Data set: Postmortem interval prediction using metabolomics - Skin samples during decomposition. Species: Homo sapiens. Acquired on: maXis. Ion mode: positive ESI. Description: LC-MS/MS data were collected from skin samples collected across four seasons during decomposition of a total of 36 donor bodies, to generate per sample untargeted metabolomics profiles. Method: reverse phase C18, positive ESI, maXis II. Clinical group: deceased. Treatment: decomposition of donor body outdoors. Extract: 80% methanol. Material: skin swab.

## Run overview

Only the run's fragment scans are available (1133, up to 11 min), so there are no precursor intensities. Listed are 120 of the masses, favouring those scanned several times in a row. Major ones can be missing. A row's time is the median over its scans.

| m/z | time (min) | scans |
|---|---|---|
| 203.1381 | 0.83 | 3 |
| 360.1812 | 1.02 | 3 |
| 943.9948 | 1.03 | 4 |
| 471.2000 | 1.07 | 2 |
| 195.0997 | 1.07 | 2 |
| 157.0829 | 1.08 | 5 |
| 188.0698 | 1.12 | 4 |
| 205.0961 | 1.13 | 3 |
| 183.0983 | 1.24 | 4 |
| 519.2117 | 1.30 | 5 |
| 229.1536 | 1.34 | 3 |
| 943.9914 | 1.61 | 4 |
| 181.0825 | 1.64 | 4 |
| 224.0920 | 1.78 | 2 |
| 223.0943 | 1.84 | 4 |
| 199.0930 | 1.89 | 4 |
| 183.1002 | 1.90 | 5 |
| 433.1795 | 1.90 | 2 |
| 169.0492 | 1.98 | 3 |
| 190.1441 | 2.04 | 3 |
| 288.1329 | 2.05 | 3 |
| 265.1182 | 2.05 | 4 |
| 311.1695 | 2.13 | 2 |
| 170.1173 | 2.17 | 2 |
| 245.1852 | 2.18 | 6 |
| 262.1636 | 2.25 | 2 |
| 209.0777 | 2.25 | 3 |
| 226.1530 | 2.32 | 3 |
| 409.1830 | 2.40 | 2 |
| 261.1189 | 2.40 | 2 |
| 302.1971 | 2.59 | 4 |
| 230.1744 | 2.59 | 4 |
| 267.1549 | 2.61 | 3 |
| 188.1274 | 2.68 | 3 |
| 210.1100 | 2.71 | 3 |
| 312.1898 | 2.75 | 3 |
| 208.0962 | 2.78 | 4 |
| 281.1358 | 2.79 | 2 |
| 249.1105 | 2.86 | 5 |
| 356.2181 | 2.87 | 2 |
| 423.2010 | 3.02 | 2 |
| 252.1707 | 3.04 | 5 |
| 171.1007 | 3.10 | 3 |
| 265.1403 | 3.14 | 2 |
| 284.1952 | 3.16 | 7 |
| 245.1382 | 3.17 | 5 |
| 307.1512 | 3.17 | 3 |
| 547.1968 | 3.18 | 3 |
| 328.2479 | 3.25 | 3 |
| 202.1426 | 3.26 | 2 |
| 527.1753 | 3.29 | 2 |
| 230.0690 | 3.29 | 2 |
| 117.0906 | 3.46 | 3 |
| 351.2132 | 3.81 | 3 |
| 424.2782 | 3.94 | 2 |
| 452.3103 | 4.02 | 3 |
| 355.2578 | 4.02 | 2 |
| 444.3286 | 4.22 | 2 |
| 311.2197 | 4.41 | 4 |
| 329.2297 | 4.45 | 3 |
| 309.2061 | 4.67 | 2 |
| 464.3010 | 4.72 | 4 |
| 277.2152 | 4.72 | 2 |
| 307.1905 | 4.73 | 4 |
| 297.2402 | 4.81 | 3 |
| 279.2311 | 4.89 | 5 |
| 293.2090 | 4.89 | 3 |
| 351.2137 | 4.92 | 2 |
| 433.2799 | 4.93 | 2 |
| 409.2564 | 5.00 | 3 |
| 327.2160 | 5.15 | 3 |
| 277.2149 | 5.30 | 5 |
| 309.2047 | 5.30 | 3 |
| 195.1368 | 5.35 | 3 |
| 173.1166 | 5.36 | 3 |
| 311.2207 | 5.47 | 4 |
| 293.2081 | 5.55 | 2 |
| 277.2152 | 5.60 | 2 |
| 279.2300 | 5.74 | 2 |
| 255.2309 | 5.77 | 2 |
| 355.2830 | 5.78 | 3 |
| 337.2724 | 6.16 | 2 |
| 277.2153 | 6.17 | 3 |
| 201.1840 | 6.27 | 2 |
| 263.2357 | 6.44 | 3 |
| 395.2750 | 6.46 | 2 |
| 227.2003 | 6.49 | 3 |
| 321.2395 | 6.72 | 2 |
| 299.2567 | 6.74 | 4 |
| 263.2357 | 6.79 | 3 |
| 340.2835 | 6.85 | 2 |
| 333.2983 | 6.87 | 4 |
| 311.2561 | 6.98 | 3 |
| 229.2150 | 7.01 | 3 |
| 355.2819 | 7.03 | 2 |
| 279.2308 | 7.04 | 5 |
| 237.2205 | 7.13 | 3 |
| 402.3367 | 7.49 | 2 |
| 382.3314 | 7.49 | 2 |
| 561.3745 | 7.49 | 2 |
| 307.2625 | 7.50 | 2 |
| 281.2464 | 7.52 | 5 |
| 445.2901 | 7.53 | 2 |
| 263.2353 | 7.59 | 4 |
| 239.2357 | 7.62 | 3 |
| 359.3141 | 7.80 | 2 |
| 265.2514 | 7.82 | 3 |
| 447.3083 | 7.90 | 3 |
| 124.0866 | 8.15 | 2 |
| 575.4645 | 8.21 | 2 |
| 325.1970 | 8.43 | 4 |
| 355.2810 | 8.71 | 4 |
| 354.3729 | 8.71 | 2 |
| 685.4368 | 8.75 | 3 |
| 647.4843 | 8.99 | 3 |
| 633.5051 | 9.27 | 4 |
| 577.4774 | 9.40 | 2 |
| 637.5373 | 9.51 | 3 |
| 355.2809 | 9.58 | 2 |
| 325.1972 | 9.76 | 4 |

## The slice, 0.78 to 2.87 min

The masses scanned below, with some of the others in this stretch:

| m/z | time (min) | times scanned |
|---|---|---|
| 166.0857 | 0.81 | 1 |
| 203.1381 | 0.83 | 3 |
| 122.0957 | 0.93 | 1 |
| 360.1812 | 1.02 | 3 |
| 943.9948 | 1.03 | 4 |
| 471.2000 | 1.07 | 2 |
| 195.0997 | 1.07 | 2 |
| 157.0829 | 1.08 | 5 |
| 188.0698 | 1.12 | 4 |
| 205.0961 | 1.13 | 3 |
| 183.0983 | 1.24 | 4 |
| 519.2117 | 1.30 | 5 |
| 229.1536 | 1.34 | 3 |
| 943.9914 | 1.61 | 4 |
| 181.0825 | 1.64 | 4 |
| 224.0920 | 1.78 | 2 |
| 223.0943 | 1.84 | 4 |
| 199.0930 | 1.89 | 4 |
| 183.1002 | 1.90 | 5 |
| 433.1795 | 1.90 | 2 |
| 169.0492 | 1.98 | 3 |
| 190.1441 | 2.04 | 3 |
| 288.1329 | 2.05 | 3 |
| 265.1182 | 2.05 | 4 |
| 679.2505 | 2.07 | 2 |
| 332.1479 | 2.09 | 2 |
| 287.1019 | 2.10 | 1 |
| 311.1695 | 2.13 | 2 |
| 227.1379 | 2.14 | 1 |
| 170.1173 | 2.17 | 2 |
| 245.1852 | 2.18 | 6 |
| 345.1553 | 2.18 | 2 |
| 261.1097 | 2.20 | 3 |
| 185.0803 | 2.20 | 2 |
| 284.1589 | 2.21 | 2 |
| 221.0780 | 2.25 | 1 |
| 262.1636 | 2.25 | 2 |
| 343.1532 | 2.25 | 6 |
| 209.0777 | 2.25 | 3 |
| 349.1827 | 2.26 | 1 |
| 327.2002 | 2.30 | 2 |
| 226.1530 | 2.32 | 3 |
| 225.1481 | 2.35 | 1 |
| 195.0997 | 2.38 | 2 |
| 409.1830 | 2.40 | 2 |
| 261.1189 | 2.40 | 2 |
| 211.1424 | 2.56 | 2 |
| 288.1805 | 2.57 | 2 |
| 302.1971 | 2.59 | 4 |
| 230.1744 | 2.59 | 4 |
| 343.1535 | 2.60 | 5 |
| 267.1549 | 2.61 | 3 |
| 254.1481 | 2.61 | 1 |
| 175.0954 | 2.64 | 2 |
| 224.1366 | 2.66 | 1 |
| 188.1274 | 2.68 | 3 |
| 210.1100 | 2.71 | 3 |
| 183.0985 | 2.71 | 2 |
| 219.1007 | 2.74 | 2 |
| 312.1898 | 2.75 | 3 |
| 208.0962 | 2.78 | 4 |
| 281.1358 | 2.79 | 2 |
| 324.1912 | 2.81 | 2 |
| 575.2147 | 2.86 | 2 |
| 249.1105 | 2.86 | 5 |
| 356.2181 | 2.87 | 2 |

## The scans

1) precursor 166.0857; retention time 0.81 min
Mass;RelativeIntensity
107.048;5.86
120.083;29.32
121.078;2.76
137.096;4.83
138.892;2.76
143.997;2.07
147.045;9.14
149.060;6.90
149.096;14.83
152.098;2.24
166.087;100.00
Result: Likely formula C9H11NO2 ([M+H]+, ion C9H12NO2+).
Chance of each structure for C9H11NO2 [M+H]+:
Phenylalanine, NC(Cc1ccccc1)C(=O)O (0.34)
none of these (0.66)
Assigned peaks:
m/z 166.087 precursor
m/z 149.060 C9H9O2+ (NH3 lost)
m/z 120.083 C8H10N+ (CH2O2 lost)
m/z 107.048 C7H7O+ (C2H5NO lost)

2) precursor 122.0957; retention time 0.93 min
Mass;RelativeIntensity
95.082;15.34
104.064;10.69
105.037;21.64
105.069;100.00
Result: Ion formula C8H12N+; adduct and structure open.
Assigned peaks:
m/z 105.069 C8H9+ (NH3 lost)

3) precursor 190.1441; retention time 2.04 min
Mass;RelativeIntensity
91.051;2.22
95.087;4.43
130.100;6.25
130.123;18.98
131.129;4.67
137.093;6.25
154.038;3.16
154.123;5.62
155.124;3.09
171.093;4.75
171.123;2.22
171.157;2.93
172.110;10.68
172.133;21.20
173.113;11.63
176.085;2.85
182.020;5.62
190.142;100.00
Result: Tentative composition C9H20NO3+.
Assigned peaks:
m/z 190.142 precursor
m/z 172.133 C9H18NO2+ (H2O lost)
m/z 154.123 C9H16NO+ (2 H2O lost)
m/z 130.123 C7H16NO+ (C2H4O2 lost)
m/z 95.087 C7H11+

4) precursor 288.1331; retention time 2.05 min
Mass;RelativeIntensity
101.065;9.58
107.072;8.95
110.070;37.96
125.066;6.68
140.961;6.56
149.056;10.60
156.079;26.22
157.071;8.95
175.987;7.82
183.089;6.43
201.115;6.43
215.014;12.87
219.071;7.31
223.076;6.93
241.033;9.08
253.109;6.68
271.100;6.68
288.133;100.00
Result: Ion formula C15H18N3O3+; adduct and structure open. This scan alone may not settle the call.

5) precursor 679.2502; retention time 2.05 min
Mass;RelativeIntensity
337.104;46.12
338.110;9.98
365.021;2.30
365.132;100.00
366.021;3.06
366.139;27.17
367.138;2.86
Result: Tentative composition C35H35N8O5S+. This scan alone may not settle the call.
Chance of each structure for C35H34N8O5S [M+H]+:
[C-]#[N+]C(=Cc1cc2c(s1)-c1ccc(N(C)CCOC(=O)NCc3ccc(COc4nc(N)nc5nc[nH]c45)cc3)cc1C2(C)C)C(=O)OC (0.21)
COC(=O)C(C#N)=Cc1cc2c(s1)-c1ccc(N(C)CCOC(=O)NCc3ccc(COc4nc(N)nc5nc[nH]c45)cc3)cc1C2(C)C (0.06)
none of these (0.73)

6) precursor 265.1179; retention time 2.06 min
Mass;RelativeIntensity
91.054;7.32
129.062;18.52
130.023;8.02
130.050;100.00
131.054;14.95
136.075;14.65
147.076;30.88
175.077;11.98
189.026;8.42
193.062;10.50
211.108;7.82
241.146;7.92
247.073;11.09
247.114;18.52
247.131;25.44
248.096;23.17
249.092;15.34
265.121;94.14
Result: [M+H]+ of C13H16N2O4; best candidate, uncertain: Phenylacetylglutamine, NC(=O)CCC(NC(=O)Cc1ccccc1)C(=O)O.
Chance of each structure for C13H16N2O4 [M+H]+:
Phenylacetylglutamine, NC(=O)CCC(NC(=O)Cc1ccccc1)C(=O)O (0.57)
none of these (0.43)
Assigned peaks:
m/z 265.121 precursor
m/z 211.108 C10H15N2O3+ (C3H2O lost)
m/z 193.062 C9H9N2O3+ (C4H8O lost)
m/z 175.077 C11H11O2+ (C2H6N2O2 lost)
m/z 147.076 C5H11N2O3+ (C8H6O lost)
m/z 136.075 C8H10NO+ (C5H7NO3 lost)
m/z 130.050 C5H8NO3+ (C8H9NO lost)
m/z 91.054 C7H7+ (C6H10N2O4 lost)

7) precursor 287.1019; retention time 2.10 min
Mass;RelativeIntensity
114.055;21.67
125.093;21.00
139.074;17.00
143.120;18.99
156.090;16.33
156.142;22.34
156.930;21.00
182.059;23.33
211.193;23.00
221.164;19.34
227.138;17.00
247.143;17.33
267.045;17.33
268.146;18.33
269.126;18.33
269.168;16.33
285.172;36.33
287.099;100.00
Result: Comes out with scan 6, and the two masses fit one molecule, C13H16N2O4, as [M+H]+ there and [M+Na]+ here. That would make the ion C13H16N2NaO4+.

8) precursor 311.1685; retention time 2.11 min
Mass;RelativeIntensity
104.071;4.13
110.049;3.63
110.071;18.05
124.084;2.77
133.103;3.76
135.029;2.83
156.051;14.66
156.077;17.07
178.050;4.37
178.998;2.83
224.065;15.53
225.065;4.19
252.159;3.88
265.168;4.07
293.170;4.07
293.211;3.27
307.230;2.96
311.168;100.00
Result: Likely formula C14H22N4O4 ([M+H]+, ion C14H23N4O4+). This scan alone may not settle the call.
Assigned peaks:
m/z 265.168 C13H21N4O2+ (CH2O2 lost)
m/z 224.065 C9H10N3O4+ (C5H13N lost)
m/z 178.050 C9H8NO3+ (C5H15N3O lost)
m/z 156.077 C6H10N3O2+ (C8H13NO2 lost)
m/z 135.029 C5H3N4O+ (C9H20O3 lost)
m/z 110.071 C5H8N3+
m/z 104.071 C4H10NO2+

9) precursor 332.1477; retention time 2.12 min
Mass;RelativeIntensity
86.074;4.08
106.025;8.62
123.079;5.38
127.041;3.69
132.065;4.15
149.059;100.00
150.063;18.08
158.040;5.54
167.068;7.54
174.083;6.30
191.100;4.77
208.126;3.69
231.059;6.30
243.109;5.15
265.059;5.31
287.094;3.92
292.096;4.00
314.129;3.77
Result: Tentative composition C18H22NO5+.
Assigned peaks:
m/z 149.059 C9H9O2+ (C9H13NO3 lost)
m/z 132.065 C5H10NO3+

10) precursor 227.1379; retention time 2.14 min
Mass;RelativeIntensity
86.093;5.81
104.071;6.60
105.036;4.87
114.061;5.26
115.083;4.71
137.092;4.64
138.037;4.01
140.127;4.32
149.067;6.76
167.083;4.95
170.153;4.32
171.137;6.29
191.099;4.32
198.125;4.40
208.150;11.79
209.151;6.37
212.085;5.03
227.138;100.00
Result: Tentative composition C11H19N2O3+. This spectrum alone may not be enough to confirm it.

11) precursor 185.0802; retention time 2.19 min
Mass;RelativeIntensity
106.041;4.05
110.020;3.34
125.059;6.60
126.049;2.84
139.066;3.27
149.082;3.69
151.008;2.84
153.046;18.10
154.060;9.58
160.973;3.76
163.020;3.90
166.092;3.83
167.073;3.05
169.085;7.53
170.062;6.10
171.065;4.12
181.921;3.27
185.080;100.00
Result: Ion formula C9H13O4+; adduct and structure open. This scan alone may not settle the call.

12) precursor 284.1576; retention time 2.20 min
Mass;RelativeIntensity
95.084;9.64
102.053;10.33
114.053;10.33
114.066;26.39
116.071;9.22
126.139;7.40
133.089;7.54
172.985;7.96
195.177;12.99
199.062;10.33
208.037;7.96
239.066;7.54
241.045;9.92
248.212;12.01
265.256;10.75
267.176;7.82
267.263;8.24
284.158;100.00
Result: Fragments with one fitting formula: 116.071 C5H10NO2+, 102.053 C4H8NO2+.

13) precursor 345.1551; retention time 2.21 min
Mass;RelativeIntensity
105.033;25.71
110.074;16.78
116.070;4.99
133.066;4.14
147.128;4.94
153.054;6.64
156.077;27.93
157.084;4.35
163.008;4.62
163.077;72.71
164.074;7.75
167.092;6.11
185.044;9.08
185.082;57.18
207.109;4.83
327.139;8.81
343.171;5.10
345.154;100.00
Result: Likely formula C17H20N4O4 ([M+H]+, ion C17H21N4O4+). This scan alone may not settle the call.
Chance of each structure for C17H20N4O4 [M+H]+:
O=C(CC(=O)NC(Cc1cnc[nH]1)C(=O)O)NCCc1ccccc1 (in silico) (0.16)
none of these (0.84)
Assigned peaks:
m/z 345.154 precursor
m/z 207.109 C6H15N4O4+ (C11H6 lost)
m/z 167.092 C7H11N4O+ (C10H10O3 lost)
m/z 163.077 C10H11O2+ (C7H10N4O2 lost)
m/z 156.077 C6H10N3O2+ (C11H11NO2 lost)
m/z 153.054 C8H9O3+ (C9H12N4O lost)
m/z 133.066 C9H9O+
m/z 105.033 C7H5O+

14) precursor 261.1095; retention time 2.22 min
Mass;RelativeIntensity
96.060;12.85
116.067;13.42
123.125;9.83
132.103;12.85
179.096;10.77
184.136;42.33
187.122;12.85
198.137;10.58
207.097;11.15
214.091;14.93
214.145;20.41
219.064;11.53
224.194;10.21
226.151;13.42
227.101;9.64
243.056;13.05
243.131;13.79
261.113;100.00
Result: Tentative composition C13H18NaO4+. Another ion of the same compound would help confirm this. Some main peaks are unassigned, so the spectrum may be mixed.

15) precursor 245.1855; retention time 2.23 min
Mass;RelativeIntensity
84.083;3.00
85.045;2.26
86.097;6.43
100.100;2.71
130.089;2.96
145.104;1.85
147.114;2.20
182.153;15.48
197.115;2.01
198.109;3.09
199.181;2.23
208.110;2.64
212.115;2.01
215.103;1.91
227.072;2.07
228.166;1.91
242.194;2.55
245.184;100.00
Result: Ion formula C12H25N2O3+; adduct and structure open. This scan alone may not settle the call.
Assigned peaks:
m/z 245.184 precursor
m/z 199.181 C11H23N2O+ (CH2O2 lost)
m/z 182.153 C11H20NO+ (CH5NO2 lost)
m/z 147.114 C6H15N2O2+ (C6H10O lost)
m/z 86.097 C5H12N+ (C7H13NO3 lost)
m/z 84.083 C5H10N+ (C7H15NO3 lost)

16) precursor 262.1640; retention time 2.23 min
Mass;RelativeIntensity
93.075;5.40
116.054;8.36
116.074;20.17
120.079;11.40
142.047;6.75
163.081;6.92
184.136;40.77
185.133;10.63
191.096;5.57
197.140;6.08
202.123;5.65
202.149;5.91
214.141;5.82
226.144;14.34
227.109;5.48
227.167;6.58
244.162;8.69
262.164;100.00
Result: Ion formula C12H24NO5+; adduct and structure open. This scan alone may not settle the call.

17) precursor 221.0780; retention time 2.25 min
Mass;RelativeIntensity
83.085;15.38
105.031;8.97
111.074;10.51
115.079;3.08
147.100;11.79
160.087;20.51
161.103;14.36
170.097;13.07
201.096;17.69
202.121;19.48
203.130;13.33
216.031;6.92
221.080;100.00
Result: Tentative composition C10H14NaO4+. Another ion of the same compound would help confirm this.

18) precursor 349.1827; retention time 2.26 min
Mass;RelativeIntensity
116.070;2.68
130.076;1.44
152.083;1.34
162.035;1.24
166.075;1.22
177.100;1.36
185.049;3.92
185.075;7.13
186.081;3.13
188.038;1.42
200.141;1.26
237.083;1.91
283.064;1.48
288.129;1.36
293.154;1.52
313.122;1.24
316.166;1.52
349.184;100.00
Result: Tentative composition C14H30NaO8+. Another ion of the same compound would help confirm this.

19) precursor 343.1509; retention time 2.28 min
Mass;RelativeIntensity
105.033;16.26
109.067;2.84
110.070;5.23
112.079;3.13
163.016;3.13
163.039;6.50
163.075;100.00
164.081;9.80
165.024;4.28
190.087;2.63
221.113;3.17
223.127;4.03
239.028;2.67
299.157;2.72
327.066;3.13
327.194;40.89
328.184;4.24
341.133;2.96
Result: [M+H]+ of C20H22O5; best candidate, uncertain: Di(propylene glycol) dibenzoate, CC(COCC(C)OC(=O)c1ccccc1)OC(=O)c1ccccc1.
Chance of each structure for C20H22O5 [M+H]+:
Di(propylene glycol) dibenzoate, CC(COCC(C)OC(=O)c1ccccc1)OC(=O)c1ccccc1 (0.52)
2-(2-benzoyloxypropoxy)propyl benzoate, CC(COC(=O)c1ccccc1)OCC(C)OC(=O)c1ccccc1 (0.11)
3-(3-benzoyloxypropoxy)propyl benzoate, O=C(OCCCOCCCOC(=O)c1ccccc1)c1ccccc1 (0.06)
none of these (0.31)
Assigned peaks:
m/z 163.075 C10H11O2+ (C10H12O3 lost)
m/z 163.039 C9H7O3+ (C11H16O2 lost)
m/z 105.033 C7H5O+

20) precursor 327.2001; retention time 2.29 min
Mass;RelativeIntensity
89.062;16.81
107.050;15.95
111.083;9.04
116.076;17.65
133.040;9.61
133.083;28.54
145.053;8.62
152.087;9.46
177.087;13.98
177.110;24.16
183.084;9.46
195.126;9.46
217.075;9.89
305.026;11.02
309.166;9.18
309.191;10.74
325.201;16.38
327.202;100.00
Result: Tentative composition C14H31O8+.

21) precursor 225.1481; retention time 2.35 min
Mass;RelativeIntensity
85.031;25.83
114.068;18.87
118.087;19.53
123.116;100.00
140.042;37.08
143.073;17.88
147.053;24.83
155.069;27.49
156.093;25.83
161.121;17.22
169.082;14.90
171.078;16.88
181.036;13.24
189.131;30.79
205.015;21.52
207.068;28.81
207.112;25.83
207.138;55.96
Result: Mass differences fit H2O to 207.138.

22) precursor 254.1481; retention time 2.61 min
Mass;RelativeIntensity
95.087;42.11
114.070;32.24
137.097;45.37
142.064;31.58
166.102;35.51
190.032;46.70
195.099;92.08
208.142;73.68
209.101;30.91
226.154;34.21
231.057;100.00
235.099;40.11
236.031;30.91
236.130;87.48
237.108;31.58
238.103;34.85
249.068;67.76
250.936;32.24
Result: Mass differences fit CO to 226.154, CH2O2 to 208.142. Fragments with one fitting formula: 95.087 C7H11+.

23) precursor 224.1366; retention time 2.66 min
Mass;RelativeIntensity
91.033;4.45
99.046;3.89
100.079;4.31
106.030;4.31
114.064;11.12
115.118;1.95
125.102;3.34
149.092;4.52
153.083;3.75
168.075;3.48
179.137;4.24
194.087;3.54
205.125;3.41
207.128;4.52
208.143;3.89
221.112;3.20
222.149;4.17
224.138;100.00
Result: Mass differences fit C4H8 to 168.075. Fragments with one fitting formula: 99.046 C5H7O2+.

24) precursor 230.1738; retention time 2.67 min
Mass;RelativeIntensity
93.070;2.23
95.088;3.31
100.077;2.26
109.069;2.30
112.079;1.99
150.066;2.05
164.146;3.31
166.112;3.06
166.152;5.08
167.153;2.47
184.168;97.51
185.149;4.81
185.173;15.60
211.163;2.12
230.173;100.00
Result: Likely formula C12H23NO3 ([M+H]+, ion C12H24NO3+). Class: Carboxylic acids and derivatives.
Chance of each structure for C12H23NO3 [M+H]+:
1-heptyl-4-hydroxypyrrolidine-2-carboxylic acid, CCCCCCCN1CC(O)CC1C(=O)O (0.14)
none of these (0.86)
Assigned peaks:
m/z 230.173 precursor
m/z 184.168 C11H22NO+ (CH2O2 lost)

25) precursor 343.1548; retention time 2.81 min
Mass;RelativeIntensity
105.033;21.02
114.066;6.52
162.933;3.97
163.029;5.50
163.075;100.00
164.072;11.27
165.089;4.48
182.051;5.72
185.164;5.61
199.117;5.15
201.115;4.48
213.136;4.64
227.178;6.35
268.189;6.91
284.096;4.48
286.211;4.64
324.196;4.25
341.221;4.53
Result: [M+H]+ of C20H22O5; probably Di(propylene glycol) dibenzoate, CC(COCC(C)OC(=O)c1ccccc1)OC(=O)c1ccccc1 or a near isomer.
Chance of each structure for C20H22O5 [M+H]+:
Di(propylene glycol) dibenzoate, CC(COCC(C)OC(=O)c1ccccc1)OC(=O)c1ccccc1 (0.46)
2-(2-benzoyloxypropoxy)propyl benzoate, CC(COC(=O)c1ccccc1)OCC(C)OC(=O)c1ccccc1 (0.07)
3-(3-benzoyloxypropoxy)propyl benzoate, O=C(OCCCOCCCOC(=O)c1ccccc1)c1ccccc1 (0.05)
none of these (0.42)
Assigned peaks:
m/z 227.178 C17H23+ (C3O5 lost)
m/z 163.075 C10H11O2+ (C10H12O3 lost)
m/z 105.033 C7H5O+

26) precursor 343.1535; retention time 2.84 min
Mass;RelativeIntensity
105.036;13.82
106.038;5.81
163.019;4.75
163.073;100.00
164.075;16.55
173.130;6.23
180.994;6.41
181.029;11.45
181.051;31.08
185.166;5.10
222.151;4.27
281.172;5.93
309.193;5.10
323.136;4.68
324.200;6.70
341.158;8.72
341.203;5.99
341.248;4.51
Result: Ion formula C20H23O5+; adduct and structure open. Some main peaks are unassigned, so the spectrum may be mixed.

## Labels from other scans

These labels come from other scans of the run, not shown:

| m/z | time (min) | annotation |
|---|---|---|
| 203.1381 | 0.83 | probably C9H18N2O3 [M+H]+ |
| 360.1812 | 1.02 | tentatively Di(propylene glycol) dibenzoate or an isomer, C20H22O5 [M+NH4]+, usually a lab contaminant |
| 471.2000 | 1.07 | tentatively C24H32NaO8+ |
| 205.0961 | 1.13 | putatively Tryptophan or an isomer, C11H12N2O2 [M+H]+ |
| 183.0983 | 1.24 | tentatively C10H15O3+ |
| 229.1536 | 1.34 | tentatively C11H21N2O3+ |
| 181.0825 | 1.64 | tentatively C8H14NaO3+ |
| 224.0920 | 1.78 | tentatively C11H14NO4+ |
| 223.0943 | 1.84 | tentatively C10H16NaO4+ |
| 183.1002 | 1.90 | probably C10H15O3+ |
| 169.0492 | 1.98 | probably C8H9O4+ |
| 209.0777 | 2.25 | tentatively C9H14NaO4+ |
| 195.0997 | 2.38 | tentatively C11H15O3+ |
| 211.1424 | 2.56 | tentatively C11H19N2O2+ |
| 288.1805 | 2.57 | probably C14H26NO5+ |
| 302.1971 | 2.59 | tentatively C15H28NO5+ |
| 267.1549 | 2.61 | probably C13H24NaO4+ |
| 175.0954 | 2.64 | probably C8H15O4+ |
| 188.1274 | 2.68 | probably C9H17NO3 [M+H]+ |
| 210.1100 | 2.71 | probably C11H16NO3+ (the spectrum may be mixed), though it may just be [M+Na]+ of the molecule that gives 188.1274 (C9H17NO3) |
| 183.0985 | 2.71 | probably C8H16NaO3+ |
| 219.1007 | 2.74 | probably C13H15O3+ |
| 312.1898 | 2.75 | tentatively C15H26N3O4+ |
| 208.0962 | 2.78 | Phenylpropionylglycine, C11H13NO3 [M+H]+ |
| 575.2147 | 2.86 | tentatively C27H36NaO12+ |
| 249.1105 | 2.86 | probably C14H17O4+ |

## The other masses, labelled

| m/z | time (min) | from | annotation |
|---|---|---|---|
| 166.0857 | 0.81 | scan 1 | probably C9H11NO2 [M+H]+ |
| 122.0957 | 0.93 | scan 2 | C8H12N+ |
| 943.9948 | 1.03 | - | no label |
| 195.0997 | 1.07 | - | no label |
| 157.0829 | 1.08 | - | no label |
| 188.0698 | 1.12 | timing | probably [M+H-NH3]+ of the molecule that gives 205.0961 (putatively Tryptophan or an isomer) |
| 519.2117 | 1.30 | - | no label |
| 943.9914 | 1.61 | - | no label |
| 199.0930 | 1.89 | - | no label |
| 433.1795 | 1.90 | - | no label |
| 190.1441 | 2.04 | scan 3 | tentatively C9H20NO3+ |
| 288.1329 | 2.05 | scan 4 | probably C15H18N3O3+ |
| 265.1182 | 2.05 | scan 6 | tentatively Phenylacetylglutamine, C13H16N2O4 [M+H]+ |
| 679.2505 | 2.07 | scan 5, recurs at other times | tentatively C35H35N8O5S+ (perhaps background, or a peak's tail) |
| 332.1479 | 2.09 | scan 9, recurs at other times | tentatively C18H22NO5+ (perhaps background, or a peak's tail) |
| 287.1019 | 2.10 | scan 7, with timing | probably [M+Na]+ of the molecule that gives 265.1182 (tentatively Phenylacetylglutamine) |
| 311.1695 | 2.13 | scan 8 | probably C14H22N4O4 [M+H]+ |
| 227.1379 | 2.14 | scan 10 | tentatively C11H19N2O3+ |
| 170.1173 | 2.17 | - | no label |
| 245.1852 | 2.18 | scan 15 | probably C12H25N2O3+ |
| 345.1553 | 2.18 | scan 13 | probably C17H20N4O4 [M+H]+ |
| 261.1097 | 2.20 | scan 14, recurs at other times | tentatively C13H18NaO4+ (the spectrum may be mixed) (perhaps background, or a peak's tail) |
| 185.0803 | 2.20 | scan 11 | probably C9H13O4+ |
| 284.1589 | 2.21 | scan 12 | no label |
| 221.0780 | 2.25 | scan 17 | tentatively C10H14NaO4+ |
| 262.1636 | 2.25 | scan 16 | probably C12H24NO5+ |
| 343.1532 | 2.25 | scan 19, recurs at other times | tentatively Di(propylene glycol) dibenzoate, C20H22O5 [M+H]+, usually a lab contaminant (perhaps background, or a peak's tail) |
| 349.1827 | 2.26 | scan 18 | tentatively C14H30NaO8+ |
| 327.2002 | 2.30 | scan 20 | tentatively C14H31O8+ |
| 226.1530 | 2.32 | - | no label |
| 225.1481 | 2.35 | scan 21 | no label |
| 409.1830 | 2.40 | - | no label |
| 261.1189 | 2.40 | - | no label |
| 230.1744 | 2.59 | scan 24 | probably C12H23NO3 [M+H]+ |
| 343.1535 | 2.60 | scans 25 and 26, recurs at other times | likely Di(propylene glycol) dibenzoate or an isomer, C20H22O5 [M+H]+, usually a lab contaminant (perhaps background, or a peak's tail) |
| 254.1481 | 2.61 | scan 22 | no label |
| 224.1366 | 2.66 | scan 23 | no label |
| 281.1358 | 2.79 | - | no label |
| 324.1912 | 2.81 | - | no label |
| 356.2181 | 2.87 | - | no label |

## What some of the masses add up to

- At 1.13 min, 2 masses probably come from one molecule, putatively Tryptophan or an isomer (C11H12N2O2): 205.0961 [M+H]+ and 188.0698 [M+H-NH3]+.
- At 2.05 min, 2 masses probably come from one molecule, tentatively Phenylacetylglutamine (C13H16N2O4): 265.1182 [M+H]+ and 287.1019 [M+Na]+.